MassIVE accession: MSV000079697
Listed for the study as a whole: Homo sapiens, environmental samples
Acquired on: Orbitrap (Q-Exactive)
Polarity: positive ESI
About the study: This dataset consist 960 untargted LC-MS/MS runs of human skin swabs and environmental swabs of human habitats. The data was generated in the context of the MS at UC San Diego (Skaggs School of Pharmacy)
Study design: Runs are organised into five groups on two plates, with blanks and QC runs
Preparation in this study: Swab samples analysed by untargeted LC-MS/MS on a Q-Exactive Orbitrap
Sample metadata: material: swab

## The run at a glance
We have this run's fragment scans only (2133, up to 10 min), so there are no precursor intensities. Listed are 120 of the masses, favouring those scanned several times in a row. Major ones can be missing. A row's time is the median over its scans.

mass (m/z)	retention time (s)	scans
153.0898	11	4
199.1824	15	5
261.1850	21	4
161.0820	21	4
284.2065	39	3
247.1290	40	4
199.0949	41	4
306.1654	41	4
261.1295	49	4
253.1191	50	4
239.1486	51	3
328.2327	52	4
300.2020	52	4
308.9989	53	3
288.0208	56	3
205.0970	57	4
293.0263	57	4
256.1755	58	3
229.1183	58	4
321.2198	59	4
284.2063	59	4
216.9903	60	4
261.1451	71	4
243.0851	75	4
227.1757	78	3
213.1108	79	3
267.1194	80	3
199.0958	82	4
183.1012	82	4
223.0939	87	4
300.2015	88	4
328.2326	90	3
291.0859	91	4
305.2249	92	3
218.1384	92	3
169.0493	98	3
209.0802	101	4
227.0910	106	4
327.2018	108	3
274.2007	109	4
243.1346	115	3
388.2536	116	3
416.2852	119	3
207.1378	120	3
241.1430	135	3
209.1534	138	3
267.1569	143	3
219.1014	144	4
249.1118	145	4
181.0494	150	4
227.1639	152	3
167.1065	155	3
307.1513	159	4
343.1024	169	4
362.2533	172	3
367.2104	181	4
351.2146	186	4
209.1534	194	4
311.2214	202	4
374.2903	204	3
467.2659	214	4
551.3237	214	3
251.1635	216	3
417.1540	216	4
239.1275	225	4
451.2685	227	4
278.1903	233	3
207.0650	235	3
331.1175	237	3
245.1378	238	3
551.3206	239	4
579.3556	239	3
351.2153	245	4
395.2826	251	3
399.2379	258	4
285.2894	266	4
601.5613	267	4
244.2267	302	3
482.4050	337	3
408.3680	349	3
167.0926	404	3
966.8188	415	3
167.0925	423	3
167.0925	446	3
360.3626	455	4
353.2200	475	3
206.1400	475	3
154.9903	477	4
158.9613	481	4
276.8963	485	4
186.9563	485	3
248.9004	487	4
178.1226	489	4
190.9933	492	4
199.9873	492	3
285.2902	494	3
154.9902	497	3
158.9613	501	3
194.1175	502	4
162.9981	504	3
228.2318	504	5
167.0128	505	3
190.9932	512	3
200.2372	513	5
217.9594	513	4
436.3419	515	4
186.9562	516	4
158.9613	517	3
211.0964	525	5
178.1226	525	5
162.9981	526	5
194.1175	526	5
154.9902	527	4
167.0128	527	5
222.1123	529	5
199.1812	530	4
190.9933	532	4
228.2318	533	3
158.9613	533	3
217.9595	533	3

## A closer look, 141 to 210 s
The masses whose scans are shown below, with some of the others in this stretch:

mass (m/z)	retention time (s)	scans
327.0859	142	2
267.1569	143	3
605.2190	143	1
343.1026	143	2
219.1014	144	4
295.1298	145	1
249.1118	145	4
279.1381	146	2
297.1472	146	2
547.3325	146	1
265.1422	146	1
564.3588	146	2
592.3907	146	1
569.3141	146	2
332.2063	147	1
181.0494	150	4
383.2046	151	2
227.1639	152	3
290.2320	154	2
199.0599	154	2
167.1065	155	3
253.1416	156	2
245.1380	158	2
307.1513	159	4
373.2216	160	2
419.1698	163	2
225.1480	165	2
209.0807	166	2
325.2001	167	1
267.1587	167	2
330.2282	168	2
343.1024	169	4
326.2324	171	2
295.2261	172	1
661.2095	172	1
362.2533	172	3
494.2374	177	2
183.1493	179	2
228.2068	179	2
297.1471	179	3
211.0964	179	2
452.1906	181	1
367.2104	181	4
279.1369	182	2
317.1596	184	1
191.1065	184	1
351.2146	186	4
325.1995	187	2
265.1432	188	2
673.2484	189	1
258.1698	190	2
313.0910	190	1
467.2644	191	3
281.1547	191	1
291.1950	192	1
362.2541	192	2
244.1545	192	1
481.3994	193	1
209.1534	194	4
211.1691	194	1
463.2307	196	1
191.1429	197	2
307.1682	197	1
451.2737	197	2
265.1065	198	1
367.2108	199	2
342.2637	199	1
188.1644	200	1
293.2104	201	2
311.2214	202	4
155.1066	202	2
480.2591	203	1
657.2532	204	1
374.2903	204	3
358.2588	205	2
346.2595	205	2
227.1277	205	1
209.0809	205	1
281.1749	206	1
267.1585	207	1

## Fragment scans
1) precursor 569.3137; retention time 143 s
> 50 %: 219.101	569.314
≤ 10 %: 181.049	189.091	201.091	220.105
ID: Best structure, with high confidence: dodecaethylene glycol, OCCOCCOCCOCCOCCOCCOCCOCCOCCOCCOCCOCCO (C24H50O13, [M+Na]+). (p = 0.90). Class: Organooxygen compounds. Another ion of the same compound would help confirm this.
Peak assignments:
181.049: C9H9O4+
189.091: C12H13O2+
219.101: C13H15O3+
569.314: precursor

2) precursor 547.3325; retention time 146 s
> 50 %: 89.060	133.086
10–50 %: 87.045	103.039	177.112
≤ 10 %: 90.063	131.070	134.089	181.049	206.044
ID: Comes out with scan 1, and together they fit one molecule, C24H50O13, as [M+Na]+ there and [M+H]+ here. Likely dodecaethylene glycol, OCCOCCOCCOCCOCCOCCOCCOCCOCCOCCOCCOCCO (C24H50O13, [M+H]+). (p = 0.82). Class: Organooxygen compounds.
Chance of each structure for C24H50O13 [M+H]+:
dodecaethylene glycol, OCCOCCOCCOCCOCCOCCOCCOCCOCCOCCOCCOCCO (82%)
not listed (18%)
Peak assignments:
87.045: C4H7O2+
89.060: C4H9O2+
103.039: C4H7O3+
131.070: C6H11O3+
133.086: C6H13O3+
177.112: C8H17O4+
181.049: C9H9O4+

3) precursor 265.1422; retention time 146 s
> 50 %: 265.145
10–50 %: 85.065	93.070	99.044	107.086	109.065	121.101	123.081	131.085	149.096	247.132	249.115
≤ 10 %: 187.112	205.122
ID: Mass differences fit H2O to 247.132, C2H4O2 to 205.122. Small ions: 131.085 C10H11+, 121.101 C9H13+, 109.065 C7H9O+, 107.086 C8H11+, 99.044 C5H7O2+, 93.070 C7H9+, 85.065 C5H9O+. Formula: undetermined. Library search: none.

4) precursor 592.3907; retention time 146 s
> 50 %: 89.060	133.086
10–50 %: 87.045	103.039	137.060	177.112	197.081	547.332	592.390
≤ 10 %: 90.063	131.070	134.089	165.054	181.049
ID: Ion C26H58NO13+, likely [M+NH4]+ of C26H54O13; structure open. (p = 0.76). Class: Organooxygen compounds.
Chance of each structure for C26H54O13 [M+NH4]+:
CCOCCOCCOCCOCCOCCOCCOCCOCCOCCOCCOCCOCCO (43%)
OCCOCCOCCOCCOCCOCCCCOCCOCCOCCOCCOCCOCCO (5%)
not listed (52%)
Peak assignments:
87.045: C4H7O2+
89.060: C4H9O2+
103.039: C4H7O3+
131.070: C6H11O3+
133.086: C6H13O3+
137.060: C8H9O2+
165.054: C9H9O3+
177.112: C8H17O4+
181.049: C9H9O4+
197.081: C10H13O4+
547.332: C24H51O13+ loss of C2H7N
592.390: precursor

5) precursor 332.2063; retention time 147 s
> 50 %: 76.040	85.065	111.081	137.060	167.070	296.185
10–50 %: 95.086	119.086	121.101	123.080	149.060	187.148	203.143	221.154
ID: Best ion formula, uncertain: C16H30NO6+. (p = 0.59).
Peak assignments:
76.040: C2H6NO2+
85.065: C5H9O+
95.086: C7H11+
111.081: C7H11O+
119.086: C9H11+
121.101: C9H13+
137.060: C8H9O2+
149.060: C9H9O2+
167.070: C9H11O3+
187.148: C14H19+
203.143: C14H19O+
221.154: C14H21O2+
296.185: C16H26NO4+ loss of 2 H2O

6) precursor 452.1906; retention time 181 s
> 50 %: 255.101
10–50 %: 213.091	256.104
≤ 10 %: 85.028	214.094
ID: Best ion formula, uncertain: C22H30NO9+. Another ion of the same compound would help confirm this. (p = 0.60).
Peak assignments:
85.028: C4H5O2+
213.091: C14H13O2+
255.101: C16H15O3+ loss of C6H15NO6

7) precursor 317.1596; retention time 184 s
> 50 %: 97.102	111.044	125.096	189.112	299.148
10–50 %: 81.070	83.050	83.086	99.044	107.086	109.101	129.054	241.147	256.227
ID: The ion is C15H25O7+. (p = 0.93).
Peak assignments:
81.070: C6H9+
83.050: C5H7O+
83.086: C6H11+
97.102: C7H13+
99.044: C5H7O2+
107.086: C8H11+
109.101: C8H13+
111.044: C6H7O2+
129.054: C6H9O3+ loss of C9H16O4
189.112: C9H17O4+ loss of C6H8O3
299.148: C15H23O6+ loss of H2O

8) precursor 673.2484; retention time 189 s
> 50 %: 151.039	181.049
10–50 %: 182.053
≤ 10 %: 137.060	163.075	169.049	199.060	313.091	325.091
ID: The ion is C34H41O14+. (p = 0.97).
Peak assignments:
137.060: C8H9O2+
151.039: C8H7O3+
169.049: C8H9O4+
181.049: C9H9O4+
199.060: C9H11O5+
313.091: C14H17O8+

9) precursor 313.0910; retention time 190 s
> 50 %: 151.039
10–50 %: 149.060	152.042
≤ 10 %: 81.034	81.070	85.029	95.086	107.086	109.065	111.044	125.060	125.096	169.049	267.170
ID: The ion is C14H17O8+. (p = 0.98).
Peak assignments:
111.044: C6H7O2+
125.060: C7H9O2+ loss of C7H8O6
149.060: C9H9O2+ loss of C5H8O6
151.039: C8H7O3+ loss of C6H10O5
169.049: C8H9O4+ loss of C6H8O4

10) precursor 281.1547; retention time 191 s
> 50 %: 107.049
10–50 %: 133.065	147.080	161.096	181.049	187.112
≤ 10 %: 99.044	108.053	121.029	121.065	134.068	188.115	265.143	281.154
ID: The ion is C19H21O2+. (p = 0.98).
Peak assignments:
99.044: C5H7O2+ loss of C14H14
107.049: C7H7O+ loss of C12H14O
121.029: C7H5O2+ loss of C12H16
121.065: C8H9O+ loss of C11H12O
133.065: C9H9O+ loss of C10H12O
147.080: C10H11O+ loss of C9H10O
161.096: C11H13O+ loss of C8H8O
187.112: C13H15O+ loss of C6H6O
281.154: precursor

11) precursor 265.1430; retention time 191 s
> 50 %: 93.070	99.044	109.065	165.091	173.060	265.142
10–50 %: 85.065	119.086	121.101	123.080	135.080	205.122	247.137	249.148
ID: The ion is C15H21O4+. (p = 1.00).
Peak assignments:
85.065: C5H9O+ loss of C10H12O3
93.070: C7H9+ loss of C8H12O4
99.044: C5H7O2+ loss of C10H14O2
109.065: C7H9O+ loss of C8H12O3
119.086: C9H11+ loss of C6H10O4
121.101: C9H13+ loss of C6H8O4
135.080: C9H11O+ loss of C6H10O3
165.091: C10H13O2+ loss of C5H8O2
205.122: C13H17O2+ loss of C2H4O2
265.142: precursor

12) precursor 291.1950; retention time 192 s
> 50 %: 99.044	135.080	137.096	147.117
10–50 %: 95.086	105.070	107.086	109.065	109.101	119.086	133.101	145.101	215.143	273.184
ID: The ion is C18H27O3+. (p = 1.00).
Peak assignments:
95.086: C7H11+ loss of C11H16O3
99.044: C5H7O2+ loss of C13H20O
105.070: C8H9+ loss of C10H18O3
107.086: C8H11+ loss of C10H16O3
109.065: C7H9O+ loss of C11H18O2
109.101: C8H13+ loss of C10H14O3
119.086: C9H11+ loss of C9H16O3
133.101: C10H13+ loss of C8H14O3
135.080: C9H11O+ loss of C9H16O2
137.096: C9H13O+ loss of C9H14O2
145.101: C11H13+ loss of C7H14O3
147.117: C11H15+ loss of C7H12O3
215.143: C15H19O+ loss of C3H8O2
273.184: C18H25O2+ loss of H2O

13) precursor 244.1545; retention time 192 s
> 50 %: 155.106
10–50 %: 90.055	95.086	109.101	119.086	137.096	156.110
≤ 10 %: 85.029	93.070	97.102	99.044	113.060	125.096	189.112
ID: The ion is C12H22NO4+. (p = 1.00).
Peak assignments:
85.029: C4H5O2+ loss of C8H17NO2
90.055: C3H8NO2+ loss of C9H14O2
93.070: C7H9+ loss of C5H13NO4
95.086: C7H11+ loss of C5H11NO4
97.102: C7H13+ loss of C5H9NO4
109.101: C8H13+ loss of C4H9NO4
119.086: C9H11+
137.096: C9H13O+ loss of C3H9NO3
155.106: C9H15O2+ loss of C3H7NO2
189.112: C9H17O4+ loss of C3H5N

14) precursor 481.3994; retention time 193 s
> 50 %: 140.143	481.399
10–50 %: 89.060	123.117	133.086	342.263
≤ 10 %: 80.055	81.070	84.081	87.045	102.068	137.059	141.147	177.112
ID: Ion C28H53N2O4+, likely [M+H]+ of C28H52N2O4; structure open. (p = 0.97). Class: Fatty Acyls.
Chance of each structure for C28H52N2O4 [M+H]+:
Bis(2,2,6,6-tetramethyl-4-piperidyl)sebacate, CC1(C)CC(OC(=O)CCCCCCCCC(=O)OC2CC(C)(C)NC(C)(C)C2)CC(C)(C)N1 (16%)
CC1(C)CC(OC(=O)C(CCCCCCCC(=O)O)C2CC(C)(C)NC(C)(C)C2)CC(C)(C)N1 (4%)
bis(2,2,4,6-tetramethylpiperidin-4-yl) decanedioate, CC1CC(C)(OC(=O)CCCCCCCCC(=O)OC2(C)CC(C)NC(C)(C)C2)CC(C)(C)N1 (3%)
bis(2,2,6,6-tetramethylpiperidin-3-yl) decanedioate, CC1(C)CCC(OC(=O)CCCCCCCCC(=O)OC2CCC(C)(C)NC2(C)C)C(C)(C)N1 (3%)
not listed (74%)
Peak assignments:
81.070: C6H9+
84.081: C5H10N+
87.045: C4H7O2+
123.117: C9H15+
137.059: C8H9O2+
140.143: C9H18N+
342.263: C19H36NO4+ loss of C9H17N
481.399: precursor

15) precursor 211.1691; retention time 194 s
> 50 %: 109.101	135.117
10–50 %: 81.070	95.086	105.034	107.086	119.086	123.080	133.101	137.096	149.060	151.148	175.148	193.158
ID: The ion is C13H23O2+. (p = 1.00).
Peak assignments:
81.070: C6H9+ loss of C7H14O2
95.086: C7H11+ loss of C6H12O2
107.086: C8H11+ loss of C5H12O2
109.101: C8H13+ loss of C5H10O2
133.101: C10H13+
135.117: C10H15+ loss of C3H8O2
137.096: C9H13O+ loss of C4H10O
151.148: C11H19+ loss of C2H4O2
175.148: C13H19+ loss of 2 H2O
193.158: C13H21O+ loss of H2O

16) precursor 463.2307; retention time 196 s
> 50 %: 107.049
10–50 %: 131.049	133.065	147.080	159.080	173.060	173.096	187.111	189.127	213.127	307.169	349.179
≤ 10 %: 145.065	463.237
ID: Level 3: C25H34O8 | [M+H]+ | 2-[1,7-bis(4-hydroxyphenyl)heptan-3-yloxy]-6-(hydroxymethyl)oxane-3,4,5-triol or isomer | c1cc(CCCCC(CCc2ccc(O)cc2)OC2OC(CO)C(O)C(O)C2O)ccc1O. Compound class: Diarylheptanoids.
Peak assignments:
107.049: C7H7O+
131.049: C9H7O+
133.065: C9H9O+
145.065: C10H9O+
147.080: C10H11O+
159.080: C11H11O+
173.060: C11H9O2+
173.096: C12H13O+
187.111: C13H15O+
189.127: C13H17O+
213.127: C15H17O+
349.179: C23H25O3+
463.237: precursor

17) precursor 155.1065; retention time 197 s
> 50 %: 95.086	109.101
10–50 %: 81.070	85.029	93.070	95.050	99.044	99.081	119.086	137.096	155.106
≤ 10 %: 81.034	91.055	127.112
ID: The ion is C9H15O2+. (p = 1.00).
Peak assignments:
81.034: C5H5O+ loss of C4H10O
81.070: C6H9+ loss of C3H6O2
85.029: C4H5O2+ loss of C5H10
91.055: C7H7+
93.070: C7H9+ loss of C2H6O2
95.050: C6H7O+ loss of C3H8O
95.086: C7H11+ loss of C2H4O2
99.044: C5H7O2+ loss of C4H8
99.081: C6H11O+ loss of C3H4O
109.101: C8H13+ loss of CH2O2
119.086: C9H11+ loss of 2 H2O
127.112: C8H15O+ loss of CO
137.096: C9H13O+ loss of H2O
155.106: precursor

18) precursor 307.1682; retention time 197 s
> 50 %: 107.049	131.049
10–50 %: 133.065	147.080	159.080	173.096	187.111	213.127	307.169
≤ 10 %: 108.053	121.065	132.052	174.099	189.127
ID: The ion is C21H23O2+. (p = 0.98).
Peak assignments:
107.049: C7H7O+
121.065: C8H9O+ loss of C13H14O
131.049: C9H7O+ loss of C12H16O
133.065: C9H9O+ loss of C12H14O
147.080: C10H11O+ loss of C11H12O
159.080: C11H11O+ loss of C10H12O
173.096: C12H13O+ loss of C9H10O
187.111: C13H15O+ loss of C8H8O
189.127: C13H17O+ loss of C8H6O
213.127: C15H17O+ loss of C6H6O
307.169: precursor

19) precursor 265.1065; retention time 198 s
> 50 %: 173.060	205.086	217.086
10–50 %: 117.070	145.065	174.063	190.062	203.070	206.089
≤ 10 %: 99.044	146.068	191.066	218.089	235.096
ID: The ion is C14H17O5+. (p = 1.00).
Peak assignments:
99.044: C5H7O2+ loss of C9H10O3
117.070: C9H9+ loss of C5H8O5
145.065: C10H9O+ loss of C4H8O4
173.060: C11H9O2+ loss of C3H8O3
190.062: C11H10O3+•
203.070: C12H11O3+ loss of C2H6O2
205.086: C12H13O3+ loss of C2H4O2
217.086: C13H13O3+ loss of CH4O2
235.096: C13H15O4+ loss of CH2O

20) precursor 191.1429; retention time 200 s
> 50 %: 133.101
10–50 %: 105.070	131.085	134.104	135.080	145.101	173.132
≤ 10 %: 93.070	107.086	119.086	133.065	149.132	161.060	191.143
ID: The ion is C13H19O+. (p = 1.00).
Peak assignments:
93.070: C7H9+ loss of C6H10O
105.070: C8H9+ loss of C5H10O
107.086: C8H11+ loss of C5H8O
119.086: C9H11+ loss of C4H8O
131.085: C10H11+ loss of C3H8O
133.065: C9H9O+ loss of C4H10
133.101: C10H13+ loss of C3H6O
135.080: C9H11O+ loss of C4H8
145.101: C11H13+ loss of C2H6O
149.132: C11H17+ loss of C2H2O
173.132: C13H17+ loss of H2O
191.143: precursor

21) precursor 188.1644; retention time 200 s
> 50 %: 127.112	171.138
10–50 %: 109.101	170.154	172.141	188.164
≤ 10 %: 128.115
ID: The ion is C10H22NO2+. (p = 1.00).
Peak assignments:
109.101: C8H13+
127.112: C8H15O+ loss of C2H7NO
170.154: C10H20NO+ loss of H2O
171.138: C10H19O2+ loss of NH3
188.164: precursor

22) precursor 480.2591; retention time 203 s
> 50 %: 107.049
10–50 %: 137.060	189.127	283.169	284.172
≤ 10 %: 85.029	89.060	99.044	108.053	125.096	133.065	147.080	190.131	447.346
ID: C25H34O8, [M+NH4]+: 2-[1,7-bis(4-hydroxyphenyl)heptan-3-yloxy]-6-(hydroxymethyl)oxane-3,4,5-triol or an isomer (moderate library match). OCC1OC(OC(CCCCc2ccc(O)cc2)CCc2ccc(O)cc2)C(O)C(O)C1O. Belongs to Phenylpropanoids and polyketides > Diarylheptanoids.
Peak assignments:
85.029: C4H5O2+
107.049: C7H7O+
133.065: C9H9O+
147.080: C10H11O+
189.127: C13H17O+
283.169: C19H23O2+ loss of C6H15NO6

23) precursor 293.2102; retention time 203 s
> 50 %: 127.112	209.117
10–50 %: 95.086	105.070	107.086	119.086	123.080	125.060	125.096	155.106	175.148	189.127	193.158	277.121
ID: The ion is C18H29O3+. (p = 0.99).
Peak assignments:
95.086: C7H11+ loss of C11H18O3
105.070: C8H9+ loss of C10H20O3
107.086: C8H11+ loss of C10H18O3
119.086: C9H11+ loss of C9H18O3
125.060: C7H9O2+ loss of C11H20O
127.112: C8H15O+ loss of C10H14O2
155.106: C9H15O2+ loss of C9H14O
175.148: C13H19+ loss of C5H10O3
189.127: C13H17O+ loss of C5H12O2
193.158: C13H21O+ loss of C5H8O2
209.117: C12H17O3+ loss of C6H12

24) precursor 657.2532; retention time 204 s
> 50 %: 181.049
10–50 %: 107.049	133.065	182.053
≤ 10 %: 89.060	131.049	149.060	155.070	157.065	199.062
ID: Level 3: related to the [M+H]+ ion of a known compound, O=C(CCc1ccc(O)cc1)CC(CCc1ccc(O)cc1)OC1OC(COC(=O)C=Cc2ccc(O)cc2)C(O)C(O)C1O, with +H2O2 (+34.0055 Da). So [M+H]+ of C34H40O13. Suggests two hydroxyls across a double bond. Treat the relationship as a lead only.
Peak assignments:
107.049: C7H7O+
131.049: C9H7O+
133.065: C9H9O+
149.060: C9H9O2+
157.065: C11H9O+
181.049: C9H9O4+

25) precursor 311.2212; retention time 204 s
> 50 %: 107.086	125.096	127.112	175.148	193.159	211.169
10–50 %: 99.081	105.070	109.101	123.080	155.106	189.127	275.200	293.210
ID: The ion is C18H31O4+. (p = 1.00).
Peak assignments:
99.081: C6H11O+
105.070: C8H9+
107.086: C8H11+
109.101: C8H13+
127.112: C8H15O+ loss of C10H16O3
155.106: C9H15O2+ loss of C9H16O2
175.148: C13H19+ loss of C5H12O4
193.159: C13H21O+ loss of C5H10O3
211.169: C13H23O2+ loss of C5H8O2
275.200: C18H27O2+ loss of 2 H2O
293.210: C18H29O3+ loss of H2O

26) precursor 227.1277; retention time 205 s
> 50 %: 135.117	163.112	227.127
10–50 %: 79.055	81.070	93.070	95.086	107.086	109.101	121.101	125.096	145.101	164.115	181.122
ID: The ion is C12H19O4+. (p = 1.00).
Peak assignments:
79.055: C6H7+ loss of C6H12O4
81.070: C6H9+ loss of C6H10O4
93.070: C7H9+ loss of C5H10O4
95.086: C7H11+ loss of C5H8O4
107.086: C8H11+ loss of C4H8O4
109.101: C8H13+ loss of C4H6O4
121.101: C9H13+ loss of C3H6O4
135.117: C10H15+ loss of C2H4O4
145.101: C11H13+
163.112: C11H15O+ loss of CH2O2 + H2O
181.122: C11H17O2+ loss of CH2O2
227.127: precursor

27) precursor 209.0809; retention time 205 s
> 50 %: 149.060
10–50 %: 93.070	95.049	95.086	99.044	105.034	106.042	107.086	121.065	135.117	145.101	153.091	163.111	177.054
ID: The ion is C11H13O4+. (p = 1.00).
Peak assignments:
93.070: C7H9+ loss of C4H4O4
95.049: C6H7O+ loss of C5H6O3
95.086: C7H11+ loss of C4H2O4
99.044: C5H7O2+ loss of C6H6O2
105.034: C7H5O+ loss of C4H8O3
106.042: C7H6O+•
107.086: C8H11+ loss of C3H2O4
121.065: C8H9O+ loss of C3H4O3
149.060: C9H9O2+ loss of C2H4O2
153.091: C9H13O2+ loss of C2O2
177.054: C10H9O3+ loss of CH4O

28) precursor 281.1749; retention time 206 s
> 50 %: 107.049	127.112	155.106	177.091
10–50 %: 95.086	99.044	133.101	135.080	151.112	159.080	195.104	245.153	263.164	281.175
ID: Ion C16H25O4+, likely [M+H]+ of C16H24O4; structure open. (p = 0.96).
Peak assignments:
95.086: C7H11+ loss of C9H14O4
99.044: C5H7O2+ loss of C11H18O2
107.049: C7H7O+ loss of C9H18O3
127.112: C8H15O+ loss of C8H10O3
133.101: C10H13+ loss of C6H12O4
135.080: C9H11O+ loss of C7H14O3
151.112: C10H15O+ loss of C6H10O3
155.106: C9H15O2+ loss of C7H10O2
177.091: C11H13O2+ loss of C5H12O2
245.153: C16H21O2+ loss of 2 H2O
263.164: C16H23O3+ loss of H2O
281.175: precursor

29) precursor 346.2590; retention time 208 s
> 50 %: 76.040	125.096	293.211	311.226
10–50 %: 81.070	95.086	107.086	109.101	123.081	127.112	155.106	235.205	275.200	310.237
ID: The ion is C18H36NO5+. (p = 0.96).
Peak assignments:
81.070: C6H9+
95.086: C7H11+
107.086: C8H11+
109.101: C8H13+
127.112: C8H15O+
155.106: C9H15O2+ loss of C9H21NO3
235.205: C16H27O+
275.200: C18H27O2+
293.211: C18H29O3+ loss of 2 H2O + NH3
310.237: C18H32NO3+ loss of 2 H2O

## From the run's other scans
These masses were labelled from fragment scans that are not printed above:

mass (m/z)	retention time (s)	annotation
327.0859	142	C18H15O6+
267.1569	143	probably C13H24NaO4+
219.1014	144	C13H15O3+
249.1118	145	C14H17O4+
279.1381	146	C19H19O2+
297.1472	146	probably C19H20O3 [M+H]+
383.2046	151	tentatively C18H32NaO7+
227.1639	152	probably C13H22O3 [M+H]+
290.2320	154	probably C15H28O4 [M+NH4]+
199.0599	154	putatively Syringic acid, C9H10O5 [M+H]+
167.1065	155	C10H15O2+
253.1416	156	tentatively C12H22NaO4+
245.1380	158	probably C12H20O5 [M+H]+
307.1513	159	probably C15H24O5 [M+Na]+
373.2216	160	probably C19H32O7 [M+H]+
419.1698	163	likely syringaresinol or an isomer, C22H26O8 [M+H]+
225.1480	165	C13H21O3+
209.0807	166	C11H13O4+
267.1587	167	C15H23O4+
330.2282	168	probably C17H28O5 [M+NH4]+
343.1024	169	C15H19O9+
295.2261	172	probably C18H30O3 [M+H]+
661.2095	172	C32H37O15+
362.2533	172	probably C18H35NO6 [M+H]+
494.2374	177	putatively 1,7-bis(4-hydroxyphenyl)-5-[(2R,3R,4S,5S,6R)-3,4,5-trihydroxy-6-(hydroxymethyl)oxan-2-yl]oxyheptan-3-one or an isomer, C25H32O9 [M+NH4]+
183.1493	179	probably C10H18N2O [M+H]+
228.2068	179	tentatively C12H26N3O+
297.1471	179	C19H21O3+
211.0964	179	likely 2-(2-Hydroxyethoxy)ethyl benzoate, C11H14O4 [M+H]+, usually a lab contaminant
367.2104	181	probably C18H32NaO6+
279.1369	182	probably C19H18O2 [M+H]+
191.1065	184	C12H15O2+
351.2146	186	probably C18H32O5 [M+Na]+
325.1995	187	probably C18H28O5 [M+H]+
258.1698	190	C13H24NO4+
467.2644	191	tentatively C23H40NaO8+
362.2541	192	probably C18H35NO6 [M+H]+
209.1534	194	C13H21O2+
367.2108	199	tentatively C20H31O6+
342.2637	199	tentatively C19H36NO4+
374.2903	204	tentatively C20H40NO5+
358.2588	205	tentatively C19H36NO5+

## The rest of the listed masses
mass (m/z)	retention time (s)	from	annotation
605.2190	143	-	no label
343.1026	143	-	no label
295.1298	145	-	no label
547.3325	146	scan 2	likely dodecaethylene glycol, C24H50O13 [M+H]+, usually a lab contaminant
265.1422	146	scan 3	no label
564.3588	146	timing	probably [M+NH4]+ of the molecule that gives 547.3325 (likely dodecaethylene glycol), usually a lab contaminant
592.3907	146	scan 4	probably C26H54O13 [M+NH4]+, in a PEG-type series, so probably a contaminant
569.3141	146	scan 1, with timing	probably [M+Na]+ of the molecule that gives 547.3325 (likely dodecaethylene glycol), usually a lab contaminant
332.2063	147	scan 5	tentatively C16H30NO6+
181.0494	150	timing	probably [M+H-H2O]+ of the molecule that gives 199.0599 (putatively Syringic acid)
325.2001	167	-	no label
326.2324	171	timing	probably [M+H-2H2O]+ of the molecule that gives 362.2533 (C18H35NO6)
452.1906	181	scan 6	tentatively C22H30NO9+
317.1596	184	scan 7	C15H25O7+
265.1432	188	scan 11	C15H21O4+
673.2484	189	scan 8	C34H41O14+
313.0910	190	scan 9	C14H17O8+
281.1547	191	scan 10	C19H21O2+
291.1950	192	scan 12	C18H27O3+
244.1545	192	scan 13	C12H22NO4+
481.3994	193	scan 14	probably C28H52N2O4 [M+H]+
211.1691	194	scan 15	C13H23O2+
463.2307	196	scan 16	tentatively 2-[1,7-bis(4-hydroxyphenyl)heptan-3-yloxy]-6-(hydroxymethyl)oxane-3,4,5-triol or an isomer, C25H34O8 [M+H]+
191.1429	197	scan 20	C13H19O+
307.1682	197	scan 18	C21H23O2+
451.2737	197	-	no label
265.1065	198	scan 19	C14H17O5+
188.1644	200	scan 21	C10H22NO2+
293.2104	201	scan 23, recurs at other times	C18H29O3+ (perhaps background, or a peak's tail)
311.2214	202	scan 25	C18H31O4+
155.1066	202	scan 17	C9H15O2+
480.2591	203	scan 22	tentatively 2-[1,7-bis(4-hydroxyphenyl)heptan-3-yloxy]-6-(hydroxymethyl)oxane-3,4,5-triol or an isomer, C25H34O8 [M+NH4]+
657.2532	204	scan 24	probably C34H40O13 [M+H]+
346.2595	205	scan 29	C18H36NO5+
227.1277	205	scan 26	C12H19O4+
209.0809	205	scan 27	C11H13O4+
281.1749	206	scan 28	probably C16H24O4 [M+H]+
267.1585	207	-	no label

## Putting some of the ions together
- At 146 s, 3 masses probably come from one molecule, likely dodecaethylene glycol (C24H50O13), usually a lab contaminant: 547.3325 [M+H]+, 569.3141 [M+Na]+ and 564.3588 [M+NH4]+.
- At 154 s, 2 masses probably come from one molecule, putatively Syringic acid (C9H10O5): 199.0599 [M+H]+ and 181.0494 [M+H-H2O]+.
- At 172 s, 2 masses probably come from one molecule, C18H35NO6: 362.2533 [M+H]+ and 326.2324 [M+H-2H2O]+.